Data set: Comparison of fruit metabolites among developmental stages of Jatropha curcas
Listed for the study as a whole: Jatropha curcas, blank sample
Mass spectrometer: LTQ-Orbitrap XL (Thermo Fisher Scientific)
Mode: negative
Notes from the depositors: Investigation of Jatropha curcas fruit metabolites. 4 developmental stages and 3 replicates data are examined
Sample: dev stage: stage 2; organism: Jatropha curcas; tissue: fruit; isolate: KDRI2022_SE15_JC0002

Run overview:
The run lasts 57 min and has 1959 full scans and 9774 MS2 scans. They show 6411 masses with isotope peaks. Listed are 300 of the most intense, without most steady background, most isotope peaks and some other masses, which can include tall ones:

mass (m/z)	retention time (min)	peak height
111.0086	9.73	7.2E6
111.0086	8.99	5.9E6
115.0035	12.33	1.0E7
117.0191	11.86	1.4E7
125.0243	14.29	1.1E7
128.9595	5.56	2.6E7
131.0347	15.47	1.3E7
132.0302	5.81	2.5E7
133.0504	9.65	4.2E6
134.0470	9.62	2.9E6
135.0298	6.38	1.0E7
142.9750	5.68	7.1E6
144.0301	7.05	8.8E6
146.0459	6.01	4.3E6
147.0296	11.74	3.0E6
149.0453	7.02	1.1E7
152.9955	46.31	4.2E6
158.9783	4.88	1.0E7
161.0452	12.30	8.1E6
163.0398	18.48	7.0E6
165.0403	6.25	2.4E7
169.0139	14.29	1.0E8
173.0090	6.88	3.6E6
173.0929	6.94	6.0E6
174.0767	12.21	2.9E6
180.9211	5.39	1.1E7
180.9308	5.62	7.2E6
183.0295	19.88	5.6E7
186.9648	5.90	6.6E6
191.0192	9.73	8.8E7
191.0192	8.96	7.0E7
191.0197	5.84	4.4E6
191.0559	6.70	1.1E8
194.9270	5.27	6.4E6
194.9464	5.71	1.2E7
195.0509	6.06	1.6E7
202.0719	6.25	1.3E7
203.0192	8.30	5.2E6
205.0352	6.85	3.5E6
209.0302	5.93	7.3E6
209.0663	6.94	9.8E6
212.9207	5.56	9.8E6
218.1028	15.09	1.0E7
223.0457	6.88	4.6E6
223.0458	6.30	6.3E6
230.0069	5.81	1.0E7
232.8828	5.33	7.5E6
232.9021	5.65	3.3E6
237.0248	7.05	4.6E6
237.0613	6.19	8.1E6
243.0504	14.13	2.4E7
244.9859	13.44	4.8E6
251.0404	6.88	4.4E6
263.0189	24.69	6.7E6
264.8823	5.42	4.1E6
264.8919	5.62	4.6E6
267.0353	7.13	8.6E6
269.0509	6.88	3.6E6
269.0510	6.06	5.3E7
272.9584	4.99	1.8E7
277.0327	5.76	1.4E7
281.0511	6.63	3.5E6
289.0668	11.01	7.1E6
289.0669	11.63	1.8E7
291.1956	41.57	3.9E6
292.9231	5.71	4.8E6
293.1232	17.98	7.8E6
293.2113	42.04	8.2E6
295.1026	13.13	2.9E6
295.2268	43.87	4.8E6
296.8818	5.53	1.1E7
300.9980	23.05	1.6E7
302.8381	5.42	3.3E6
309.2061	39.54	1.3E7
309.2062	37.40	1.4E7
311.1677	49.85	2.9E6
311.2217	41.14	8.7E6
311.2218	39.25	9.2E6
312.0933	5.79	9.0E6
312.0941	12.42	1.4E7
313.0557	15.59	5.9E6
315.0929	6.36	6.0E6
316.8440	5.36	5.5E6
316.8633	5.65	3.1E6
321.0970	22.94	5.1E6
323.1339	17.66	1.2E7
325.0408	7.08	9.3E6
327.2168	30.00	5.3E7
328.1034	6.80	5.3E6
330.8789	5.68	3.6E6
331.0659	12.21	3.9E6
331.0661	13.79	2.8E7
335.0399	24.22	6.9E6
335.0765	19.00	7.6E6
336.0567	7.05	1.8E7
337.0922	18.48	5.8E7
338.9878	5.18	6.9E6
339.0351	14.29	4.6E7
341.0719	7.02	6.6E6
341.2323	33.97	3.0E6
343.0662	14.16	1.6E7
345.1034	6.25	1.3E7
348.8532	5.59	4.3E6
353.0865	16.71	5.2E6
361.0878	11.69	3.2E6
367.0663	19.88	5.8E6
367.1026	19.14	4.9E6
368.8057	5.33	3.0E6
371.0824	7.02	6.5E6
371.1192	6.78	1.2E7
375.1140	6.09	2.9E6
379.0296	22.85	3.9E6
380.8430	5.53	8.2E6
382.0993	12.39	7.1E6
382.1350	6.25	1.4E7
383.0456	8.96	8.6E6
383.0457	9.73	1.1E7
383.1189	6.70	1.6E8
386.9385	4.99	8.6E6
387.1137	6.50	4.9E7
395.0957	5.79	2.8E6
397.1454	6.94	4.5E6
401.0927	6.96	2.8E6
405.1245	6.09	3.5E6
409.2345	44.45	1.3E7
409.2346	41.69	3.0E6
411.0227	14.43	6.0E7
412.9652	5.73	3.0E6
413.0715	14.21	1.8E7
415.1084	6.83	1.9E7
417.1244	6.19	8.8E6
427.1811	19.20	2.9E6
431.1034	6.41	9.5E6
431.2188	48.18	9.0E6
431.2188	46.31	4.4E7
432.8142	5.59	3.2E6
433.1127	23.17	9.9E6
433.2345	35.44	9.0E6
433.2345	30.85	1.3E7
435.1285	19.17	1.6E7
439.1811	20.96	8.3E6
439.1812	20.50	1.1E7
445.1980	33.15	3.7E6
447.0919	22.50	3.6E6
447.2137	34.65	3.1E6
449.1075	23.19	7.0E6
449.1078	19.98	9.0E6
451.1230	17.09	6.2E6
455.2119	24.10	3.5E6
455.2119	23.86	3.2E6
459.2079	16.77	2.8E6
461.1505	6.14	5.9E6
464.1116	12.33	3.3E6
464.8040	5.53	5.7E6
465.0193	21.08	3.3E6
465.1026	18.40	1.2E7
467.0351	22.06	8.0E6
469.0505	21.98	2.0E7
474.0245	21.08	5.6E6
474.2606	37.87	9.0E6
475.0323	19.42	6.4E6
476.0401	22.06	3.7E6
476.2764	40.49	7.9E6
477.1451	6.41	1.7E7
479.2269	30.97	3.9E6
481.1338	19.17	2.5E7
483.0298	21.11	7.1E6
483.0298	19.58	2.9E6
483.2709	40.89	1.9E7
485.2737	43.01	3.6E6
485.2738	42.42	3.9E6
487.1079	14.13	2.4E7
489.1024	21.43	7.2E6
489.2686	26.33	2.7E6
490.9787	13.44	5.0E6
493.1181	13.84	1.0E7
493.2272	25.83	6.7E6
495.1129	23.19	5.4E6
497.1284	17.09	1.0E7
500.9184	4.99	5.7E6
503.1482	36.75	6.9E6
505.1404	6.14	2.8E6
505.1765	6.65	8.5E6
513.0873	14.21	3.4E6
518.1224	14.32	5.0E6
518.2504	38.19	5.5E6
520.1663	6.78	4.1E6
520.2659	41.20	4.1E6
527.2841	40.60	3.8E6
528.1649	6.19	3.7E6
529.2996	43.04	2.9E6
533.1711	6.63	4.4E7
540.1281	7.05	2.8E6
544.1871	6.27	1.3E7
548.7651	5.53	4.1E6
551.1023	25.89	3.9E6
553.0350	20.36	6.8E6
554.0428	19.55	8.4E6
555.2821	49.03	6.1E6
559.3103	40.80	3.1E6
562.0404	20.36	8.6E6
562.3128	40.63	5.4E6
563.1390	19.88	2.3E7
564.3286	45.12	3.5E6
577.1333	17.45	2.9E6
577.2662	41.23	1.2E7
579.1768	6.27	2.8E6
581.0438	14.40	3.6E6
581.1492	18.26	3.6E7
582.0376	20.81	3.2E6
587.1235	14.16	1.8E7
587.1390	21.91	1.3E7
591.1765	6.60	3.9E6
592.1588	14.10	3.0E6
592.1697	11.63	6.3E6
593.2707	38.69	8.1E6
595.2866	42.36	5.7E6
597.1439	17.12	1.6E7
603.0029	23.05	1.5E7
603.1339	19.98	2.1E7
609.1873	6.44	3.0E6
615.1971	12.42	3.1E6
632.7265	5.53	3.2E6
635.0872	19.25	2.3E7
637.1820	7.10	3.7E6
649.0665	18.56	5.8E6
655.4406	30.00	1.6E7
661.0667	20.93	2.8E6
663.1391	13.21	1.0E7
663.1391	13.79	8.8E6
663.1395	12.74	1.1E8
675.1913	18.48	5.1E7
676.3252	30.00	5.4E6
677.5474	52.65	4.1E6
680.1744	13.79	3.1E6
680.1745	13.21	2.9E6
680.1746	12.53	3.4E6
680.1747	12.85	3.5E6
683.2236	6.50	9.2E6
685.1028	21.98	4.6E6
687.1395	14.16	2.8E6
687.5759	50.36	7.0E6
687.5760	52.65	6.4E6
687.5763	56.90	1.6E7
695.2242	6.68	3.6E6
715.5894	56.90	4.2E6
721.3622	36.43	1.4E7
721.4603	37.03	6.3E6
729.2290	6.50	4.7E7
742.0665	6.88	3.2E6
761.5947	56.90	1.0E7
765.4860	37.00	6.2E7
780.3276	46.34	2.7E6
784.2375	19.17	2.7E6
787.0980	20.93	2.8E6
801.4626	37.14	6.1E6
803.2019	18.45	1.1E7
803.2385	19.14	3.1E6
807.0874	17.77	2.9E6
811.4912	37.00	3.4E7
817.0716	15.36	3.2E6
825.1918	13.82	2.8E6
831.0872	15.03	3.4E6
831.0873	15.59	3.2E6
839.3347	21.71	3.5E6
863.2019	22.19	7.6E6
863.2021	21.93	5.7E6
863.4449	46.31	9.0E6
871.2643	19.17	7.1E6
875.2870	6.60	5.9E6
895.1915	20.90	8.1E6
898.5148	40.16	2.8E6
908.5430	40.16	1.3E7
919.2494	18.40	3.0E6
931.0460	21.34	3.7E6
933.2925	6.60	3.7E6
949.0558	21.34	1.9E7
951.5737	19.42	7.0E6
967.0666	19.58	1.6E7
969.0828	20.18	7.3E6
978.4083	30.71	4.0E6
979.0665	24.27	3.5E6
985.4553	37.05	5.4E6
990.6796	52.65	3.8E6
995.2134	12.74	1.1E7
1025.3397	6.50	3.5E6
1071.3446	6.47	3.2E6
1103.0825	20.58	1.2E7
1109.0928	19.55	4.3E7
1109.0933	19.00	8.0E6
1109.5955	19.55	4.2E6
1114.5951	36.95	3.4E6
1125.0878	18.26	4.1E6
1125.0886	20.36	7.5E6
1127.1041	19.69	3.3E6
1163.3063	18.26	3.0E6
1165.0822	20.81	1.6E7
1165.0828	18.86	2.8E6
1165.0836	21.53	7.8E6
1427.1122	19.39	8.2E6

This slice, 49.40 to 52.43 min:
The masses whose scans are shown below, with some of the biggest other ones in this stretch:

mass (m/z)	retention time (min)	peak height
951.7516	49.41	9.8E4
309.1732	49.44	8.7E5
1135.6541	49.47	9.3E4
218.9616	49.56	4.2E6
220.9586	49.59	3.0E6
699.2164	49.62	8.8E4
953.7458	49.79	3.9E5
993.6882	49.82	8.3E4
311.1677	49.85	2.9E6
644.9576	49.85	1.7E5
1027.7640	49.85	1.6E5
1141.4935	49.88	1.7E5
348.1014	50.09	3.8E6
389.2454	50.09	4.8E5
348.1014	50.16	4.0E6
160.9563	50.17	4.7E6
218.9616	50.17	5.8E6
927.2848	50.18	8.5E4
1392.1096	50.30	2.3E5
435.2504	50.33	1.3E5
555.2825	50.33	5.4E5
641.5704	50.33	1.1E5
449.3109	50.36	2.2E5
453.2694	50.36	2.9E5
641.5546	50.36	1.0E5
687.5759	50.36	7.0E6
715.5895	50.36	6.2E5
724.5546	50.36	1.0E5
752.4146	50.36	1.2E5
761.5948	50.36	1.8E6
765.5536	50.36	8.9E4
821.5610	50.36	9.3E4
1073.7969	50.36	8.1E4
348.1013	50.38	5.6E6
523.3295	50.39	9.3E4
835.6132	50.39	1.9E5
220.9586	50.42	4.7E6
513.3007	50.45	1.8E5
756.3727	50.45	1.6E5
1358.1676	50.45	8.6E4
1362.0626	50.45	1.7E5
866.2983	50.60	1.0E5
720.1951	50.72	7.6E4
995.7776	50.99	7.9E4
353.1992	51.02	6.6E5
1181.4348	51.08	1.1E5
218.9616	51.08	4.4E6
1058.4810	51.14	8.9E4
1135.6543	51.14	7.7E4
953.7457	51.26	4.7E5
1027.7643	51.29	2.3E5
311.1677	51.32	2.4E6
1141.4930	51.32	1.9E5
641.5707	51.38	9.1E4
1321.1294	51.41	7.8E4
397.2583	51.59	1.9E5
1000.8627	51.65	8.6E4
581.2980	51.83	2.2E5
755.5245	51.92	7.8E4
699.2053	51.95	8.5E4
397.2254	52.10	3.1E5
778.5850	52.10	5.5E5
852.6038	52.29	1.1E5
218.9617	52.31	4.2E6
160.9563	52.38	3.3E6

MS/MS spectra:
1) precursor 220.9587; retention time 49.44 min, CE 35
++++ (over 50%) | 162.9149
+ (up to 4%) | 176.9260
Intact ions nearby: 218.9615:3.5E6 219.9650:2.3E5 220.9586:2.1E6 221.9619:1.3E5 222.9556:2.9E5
Tentative composition C8H5Cl2O3-. What was isolated is the M+2 isotope of that ion.

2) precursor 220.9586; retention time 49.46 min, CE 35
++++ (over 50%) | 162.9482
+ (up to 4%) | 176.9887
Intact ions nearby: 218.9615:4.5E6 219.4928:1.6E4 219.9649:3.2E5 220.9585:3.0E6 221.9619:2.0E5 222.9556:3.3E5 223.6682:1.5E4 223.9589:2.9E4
Composition C8H5Cl2O3-; not identified further. What was isolated is the M+2 isotope of that ion.

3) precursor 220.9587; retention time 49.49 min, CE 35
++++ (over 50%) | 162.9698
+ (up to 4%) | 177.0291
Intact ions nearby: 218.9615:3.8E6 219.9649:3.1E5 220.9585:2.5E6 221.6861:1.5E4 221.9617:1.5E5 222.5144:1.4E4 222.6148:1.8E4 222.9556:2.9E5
Tentative composition C8H5Cl2O3-. What was isolated is the M+2 isotope of that ion.

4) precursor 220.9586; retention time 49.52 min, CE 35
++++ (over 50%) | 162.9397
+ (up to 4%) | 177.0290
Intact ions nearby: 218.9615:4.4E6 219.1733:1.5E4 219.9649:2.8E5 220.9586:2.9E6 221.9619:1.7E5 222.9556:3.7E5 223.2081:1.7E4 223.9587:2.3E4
Tentative composition C8H5Cl2O3-. What was isolated is the M+2 isotope of that ion.

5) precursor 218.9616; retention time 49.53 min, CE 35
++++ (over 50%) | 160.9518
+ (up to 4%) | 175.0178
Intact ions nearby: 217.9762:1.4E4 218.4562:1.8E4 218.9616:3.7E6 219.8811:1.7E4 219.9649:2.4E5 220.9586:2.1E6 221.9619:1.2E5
Tentative composition C8H5Cl2O3-. Much of the strong signal is not assigned to this ion.

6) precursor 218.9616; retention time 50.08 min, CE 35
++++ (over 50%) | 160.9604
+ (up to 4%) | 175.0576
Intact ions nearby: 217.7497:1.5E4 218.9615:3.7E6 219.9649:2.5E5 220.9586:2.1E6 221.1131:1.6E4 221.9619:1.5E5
Composition C8H5Cl2O3-; not identified further. A better scan would help confirm this. Much of the strong signal is not assigned to this ion.

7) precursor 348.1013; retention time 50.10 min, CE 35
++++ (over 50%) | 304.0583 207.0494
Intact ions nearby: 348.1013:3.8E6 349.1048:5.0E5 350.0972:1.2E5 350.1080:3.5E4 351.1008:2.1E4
Tentatively Ampicillin, CC1(C)SC2C(NC(=O)C(N)c3ccccc3)C(=O)N2C1C(=O)O or a related isomer (C16H19N3O4S, [M-H]-). A better scan would help confirm this.
Annotated peaks: 207.0494 = C11H11O2S-

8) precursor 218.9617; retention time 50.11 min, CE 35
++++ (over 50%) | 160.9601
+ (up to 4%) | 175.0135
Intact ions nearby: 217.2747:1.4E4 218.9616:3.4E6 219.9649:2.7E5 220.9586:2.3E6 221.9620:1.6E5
Composition C8H5Cl2O3-; not identified further. Much of the strong signal is not assigned to this ion.

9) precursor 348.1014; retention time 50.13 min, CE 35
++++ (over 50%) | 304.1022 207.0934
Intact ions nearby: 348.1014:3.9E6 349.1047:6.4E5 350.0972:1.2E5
Tentatively Ampicillin, CC1(C)SC2C(NC(=O)C(N)c3ccccc3)C(=O)N2C1C(=O)O or a related isomer (C16H19N3O4S, [M-H]-). A better scan would help confirm this.
Annotated peaks: 207.0934 = C14H11N2-

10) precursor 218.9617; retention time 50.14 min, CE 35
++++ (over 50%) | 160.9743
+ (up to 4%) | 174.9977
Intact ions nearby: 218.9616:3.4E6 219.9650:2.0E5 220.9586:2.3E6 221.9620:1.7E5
Tentative composition C8H5Cl2O3-. Much of the strong signal is not assigned to this ion.

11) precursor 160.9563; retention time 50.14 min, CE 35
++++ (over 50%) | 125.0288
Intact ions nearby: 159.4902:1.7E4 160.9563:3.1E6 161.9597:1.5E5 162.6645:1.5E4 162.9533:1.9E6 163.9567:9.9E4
Composition C6H3Cl2O-; not identified further. May be an in-source fragment. Much of the strong signal is not assigned to this ion.

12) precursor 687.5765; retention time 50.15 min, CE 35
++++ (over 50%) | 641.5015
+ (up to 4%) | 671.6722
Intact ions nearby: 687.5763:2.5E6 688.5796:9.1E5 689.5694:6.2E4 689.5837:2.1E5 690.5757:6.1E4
Likely inorganic or metal-containing ion. A better scan would help confirm this.

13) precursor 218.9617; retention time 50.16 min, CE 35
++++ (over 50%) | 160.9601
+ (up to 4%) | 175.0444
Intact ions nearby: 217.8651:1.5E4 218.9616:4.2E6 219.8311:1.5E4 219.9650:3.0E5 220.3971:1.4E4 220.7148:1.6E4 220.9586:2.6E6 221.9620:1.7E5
Composition C8H5Cl2O3-; not identified further. Much of the strong signal is not assigned to this ion.

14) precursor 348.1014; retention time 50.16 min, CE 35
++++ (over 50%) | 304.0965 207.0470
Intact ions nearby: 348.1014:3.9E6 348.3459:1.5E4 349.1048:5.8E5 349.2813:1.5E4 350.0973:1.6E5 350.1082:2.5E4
Tentatively Ampicillin, CC1(C)SC2C(NC(=O)C(N)c3ccccc3)C(=O)N2C1C(=O)O or a related isomer (C16H19N3O4S, [M-H]-). A better scan would help confirm this.

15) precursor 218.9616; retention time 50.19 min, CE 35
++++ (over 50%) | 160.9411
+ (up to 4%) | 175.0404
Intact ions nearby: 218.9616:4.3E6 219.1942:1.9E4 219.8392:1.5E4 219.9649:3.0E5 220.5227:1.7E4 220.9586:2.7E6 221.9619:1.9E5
Composition C8H5Cl2O3-; not identified further. A better scan would help confirm this. Much of the strong signal is not assigned to this ion.

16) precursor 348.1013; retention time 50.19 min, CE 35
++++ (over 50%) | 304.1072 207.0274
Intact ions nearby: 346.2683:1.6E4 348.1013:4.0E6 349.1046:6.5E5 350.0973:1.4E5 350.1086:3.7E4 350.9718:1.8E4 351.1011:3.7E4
Tentatively Ampicillin, CC1(C)SC2C(NC(=O)C(N)c3ccccc3)C(=O)N2C1C(=O)O or a related isomer (C16H19N3O4S, [M-H]-). A better scan would help confirm this.

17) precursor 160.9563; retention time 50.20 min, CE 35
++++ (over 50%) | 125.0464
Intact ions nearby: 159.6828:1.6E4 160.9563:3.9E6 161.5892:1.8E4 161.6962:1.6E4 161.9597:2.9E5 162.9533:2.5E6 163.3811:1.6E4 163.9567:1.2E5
Composition C6H3Cl2O-; not identified further. May be an in-source fragment. Much of the strong signal is not assigned to this ion.

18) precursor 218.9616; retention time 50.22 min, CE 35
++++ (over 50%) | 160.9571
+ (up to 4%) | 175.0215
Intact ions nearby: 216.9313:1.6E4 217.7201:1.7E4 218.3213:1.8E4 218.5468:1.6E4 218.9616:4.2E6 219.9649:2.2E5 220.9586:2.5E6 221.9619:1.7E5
Composition C8H5Cl2O3-; not identified further. Likely class: Benzene and substituted derivatives.
Annotated peaks: 160.9571 = C6H3Cl2O-

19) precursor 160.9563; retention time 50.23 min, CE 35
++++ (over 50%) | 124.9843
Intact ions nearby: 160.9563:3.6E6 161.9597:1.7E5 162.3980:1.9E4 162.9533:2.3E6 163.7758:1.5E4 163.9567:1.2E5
Composition C6H3Cl2O-; not identified further. May be an in-source fragment. Much of the strong signal is not assigned to this ion.

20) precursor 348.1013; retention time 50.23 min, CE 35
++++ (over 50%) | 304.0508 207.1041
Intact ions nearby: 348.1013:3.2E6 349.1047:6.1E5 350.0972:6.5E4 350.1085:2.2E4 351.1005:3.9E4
Tentatively Ampicillin, CC1(C)SC2C(NC(=O)C(N)c3ccccc3)C(=O)N2C1C(=O)O or a related isomer (C16H19N3O4S, [M-H]-). A better scan would help confirm this.
Annotated peaks: 207.1041 = C12H15O3-

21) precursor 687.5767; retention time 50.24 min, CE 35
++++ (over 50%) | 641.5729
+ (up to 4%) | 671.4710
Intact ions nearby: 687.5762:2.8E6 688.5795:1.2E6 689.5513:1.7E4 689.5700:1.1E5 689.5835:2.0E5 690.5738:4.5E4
Likely inorganic or metal-containing ion. A better scan would help confirm this.

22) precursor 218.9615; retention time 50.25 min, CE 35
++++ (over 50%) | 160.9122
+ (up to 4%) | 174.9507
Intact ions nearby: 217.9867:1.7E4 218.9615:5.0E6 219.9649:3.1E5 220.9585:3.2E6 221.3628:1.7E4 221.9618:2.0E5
Composition C8H5Cl2O3-; not identified further. A better scan would help confirm this. Much of the strong signal is not assigned to this ion.

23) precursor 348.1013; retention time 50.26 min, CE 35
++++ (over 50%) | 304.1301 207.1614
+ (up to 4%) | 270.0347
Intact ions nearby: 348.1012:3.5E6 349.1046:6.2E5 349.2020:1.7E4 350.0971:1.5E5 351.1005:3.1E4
Tentative composition C16H18N3O4S-. A better scan would help confirm this. Much of the strong signal is not assigned to this ion.

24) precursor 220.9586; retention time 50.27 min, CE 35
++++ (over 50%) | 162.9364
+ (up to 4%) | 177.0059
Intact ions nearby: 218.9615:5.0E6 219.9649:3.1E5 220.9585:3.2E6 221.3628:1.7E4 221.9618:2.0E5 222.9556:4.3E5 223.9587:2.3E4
Tentatively 2,4-Dichlorophenoxyacetic acid, O=C(O)COc1ccc(Cl)cc1Cl (C8H6Cl2O3, [M-H]-). Likely class: Benzene and substituted derivatives. What was isolated is the M+2 isotope of that ion.

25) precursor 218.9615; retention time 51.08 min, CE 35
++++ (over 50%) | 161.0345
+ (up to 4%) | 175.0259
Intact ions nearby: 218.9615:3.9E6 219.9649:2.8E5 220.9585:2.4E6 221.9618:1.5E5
Tentative composition C8H5Cl2O3-. A better scan would help confirm this. Much of the strong signal is not assigned to this ion.

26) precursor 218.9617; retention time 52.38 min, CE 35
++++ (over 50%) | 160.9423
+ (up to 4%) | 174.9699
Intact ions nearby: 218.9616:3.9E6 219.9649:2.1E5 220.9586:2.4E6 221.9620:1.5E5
Composition C8H5Cl2O3-; not identified further. A better scan would help confirm this. Much of the strong signal is not assigned to this ion.

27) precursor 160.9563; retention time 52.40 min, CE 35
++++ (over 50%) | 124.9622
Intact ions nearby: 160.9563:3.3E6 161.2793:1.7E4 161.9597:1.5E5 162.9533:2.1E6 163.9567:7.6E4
Tentative composition C6H3Cl2O-. May be an in-source fragment. Much of the strong signal is not assigned to this ion.

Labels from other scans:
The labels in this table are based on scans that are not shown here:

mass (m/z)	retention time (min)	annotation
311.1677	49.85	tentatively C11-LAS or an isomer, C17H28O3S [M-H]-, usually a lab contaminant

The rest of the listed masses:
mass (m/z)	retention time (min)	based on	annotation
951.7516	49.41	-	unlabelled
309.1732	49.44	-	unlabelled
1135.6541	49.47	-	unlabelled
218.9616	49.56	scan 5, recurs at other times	tentatively C8H5Cl2O3- (the spectrum may be mixed) (perhaps background, or a peak's tail)
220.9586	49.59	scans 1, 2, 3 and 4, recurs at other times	perhaps an isotope peak of C8H5Cl2O3- (perhaps background, or a peak's tail)
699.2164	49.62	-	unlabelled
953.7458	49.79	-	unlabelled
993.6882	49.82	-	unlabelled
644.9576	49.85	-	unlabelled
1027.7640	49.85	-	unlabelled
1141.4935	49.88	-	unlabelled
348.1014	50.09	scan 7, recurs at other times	tentatively Ampicillin or an isomer, C16H19N3O4S [M-H]- (perhaps background, or a peak's tail)
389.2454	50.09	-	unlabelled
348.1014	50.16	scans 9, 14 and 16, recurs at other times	tentatively Ampicillin or an isomer, C16H19N3O4S [M-H]- (perhaps background, or a peak's tail)
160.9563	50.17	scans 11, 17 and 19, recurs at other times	probably C6H3Cl2O- (the spectrum may be mixed) (perhaps background, or a peak's tail)
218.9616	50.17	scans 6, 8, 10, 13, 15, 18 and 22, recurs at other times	probably C8H5Cl2O3- (the spectrum may be mixed) (perhaps background, or a peak's tail)
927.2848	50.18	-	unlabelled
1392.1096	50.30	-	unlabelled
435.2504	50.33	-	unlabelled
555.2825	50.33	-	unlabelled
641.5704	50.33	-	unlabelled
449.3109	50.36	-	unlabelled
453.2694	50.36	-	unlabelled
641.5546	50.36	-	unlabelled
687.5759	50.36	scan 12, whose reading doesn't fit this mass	unlabelled
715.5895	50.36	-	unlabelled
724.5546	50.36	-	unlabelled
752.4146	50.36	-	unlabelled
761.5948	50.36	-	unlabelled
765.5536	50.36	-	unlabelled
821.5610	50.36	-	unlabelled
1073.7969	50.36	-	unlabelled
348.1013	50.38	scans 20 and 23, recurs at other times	tentatively Ampicillin or an isomer, C16H19N3O4S [M-H]- (perhaps background, or a peak's tail)
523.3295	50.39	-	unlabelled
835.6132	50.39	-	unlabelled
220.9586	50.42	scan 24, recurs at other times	perhaps an isotope peak of C8H5Cl2O3- (perhaps background, or a peak's tail)
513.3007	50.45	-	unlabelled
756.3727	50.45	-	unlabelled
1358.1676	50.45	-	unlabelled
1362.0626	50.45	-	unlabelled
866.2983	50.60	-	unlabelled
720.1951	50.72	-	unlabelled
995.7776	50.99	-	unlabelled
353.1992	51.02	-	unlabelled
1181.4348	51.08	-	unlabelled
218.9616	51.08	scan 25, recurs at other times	tentatively C8H5Cl2O3- (the spectrum may be mixed) (perhaps background, or a peak's tail)
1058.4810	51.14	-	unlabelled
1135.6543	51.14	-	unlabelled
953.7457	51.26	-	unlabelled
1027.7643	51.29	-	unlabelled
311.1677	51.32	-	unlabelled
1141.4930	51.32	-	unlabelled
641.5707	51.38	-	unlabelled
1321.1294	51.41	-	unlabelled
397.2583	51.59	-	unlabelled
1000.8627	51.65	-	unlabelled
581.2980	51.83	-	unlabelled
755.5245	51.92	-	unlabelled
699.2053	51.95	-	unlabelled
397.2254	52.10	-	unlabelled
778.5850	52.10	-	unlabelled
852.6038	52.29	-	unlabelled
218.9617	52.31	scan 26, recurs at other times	probably C8H5Cl2O3- (the spectrum may be mixed) (perhaps background, or a peak's tail)
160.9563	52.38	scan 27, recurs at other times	tentatively C6H3Cl2O- (the spectrum may be mixed) (perhaps background, or a peak's tail)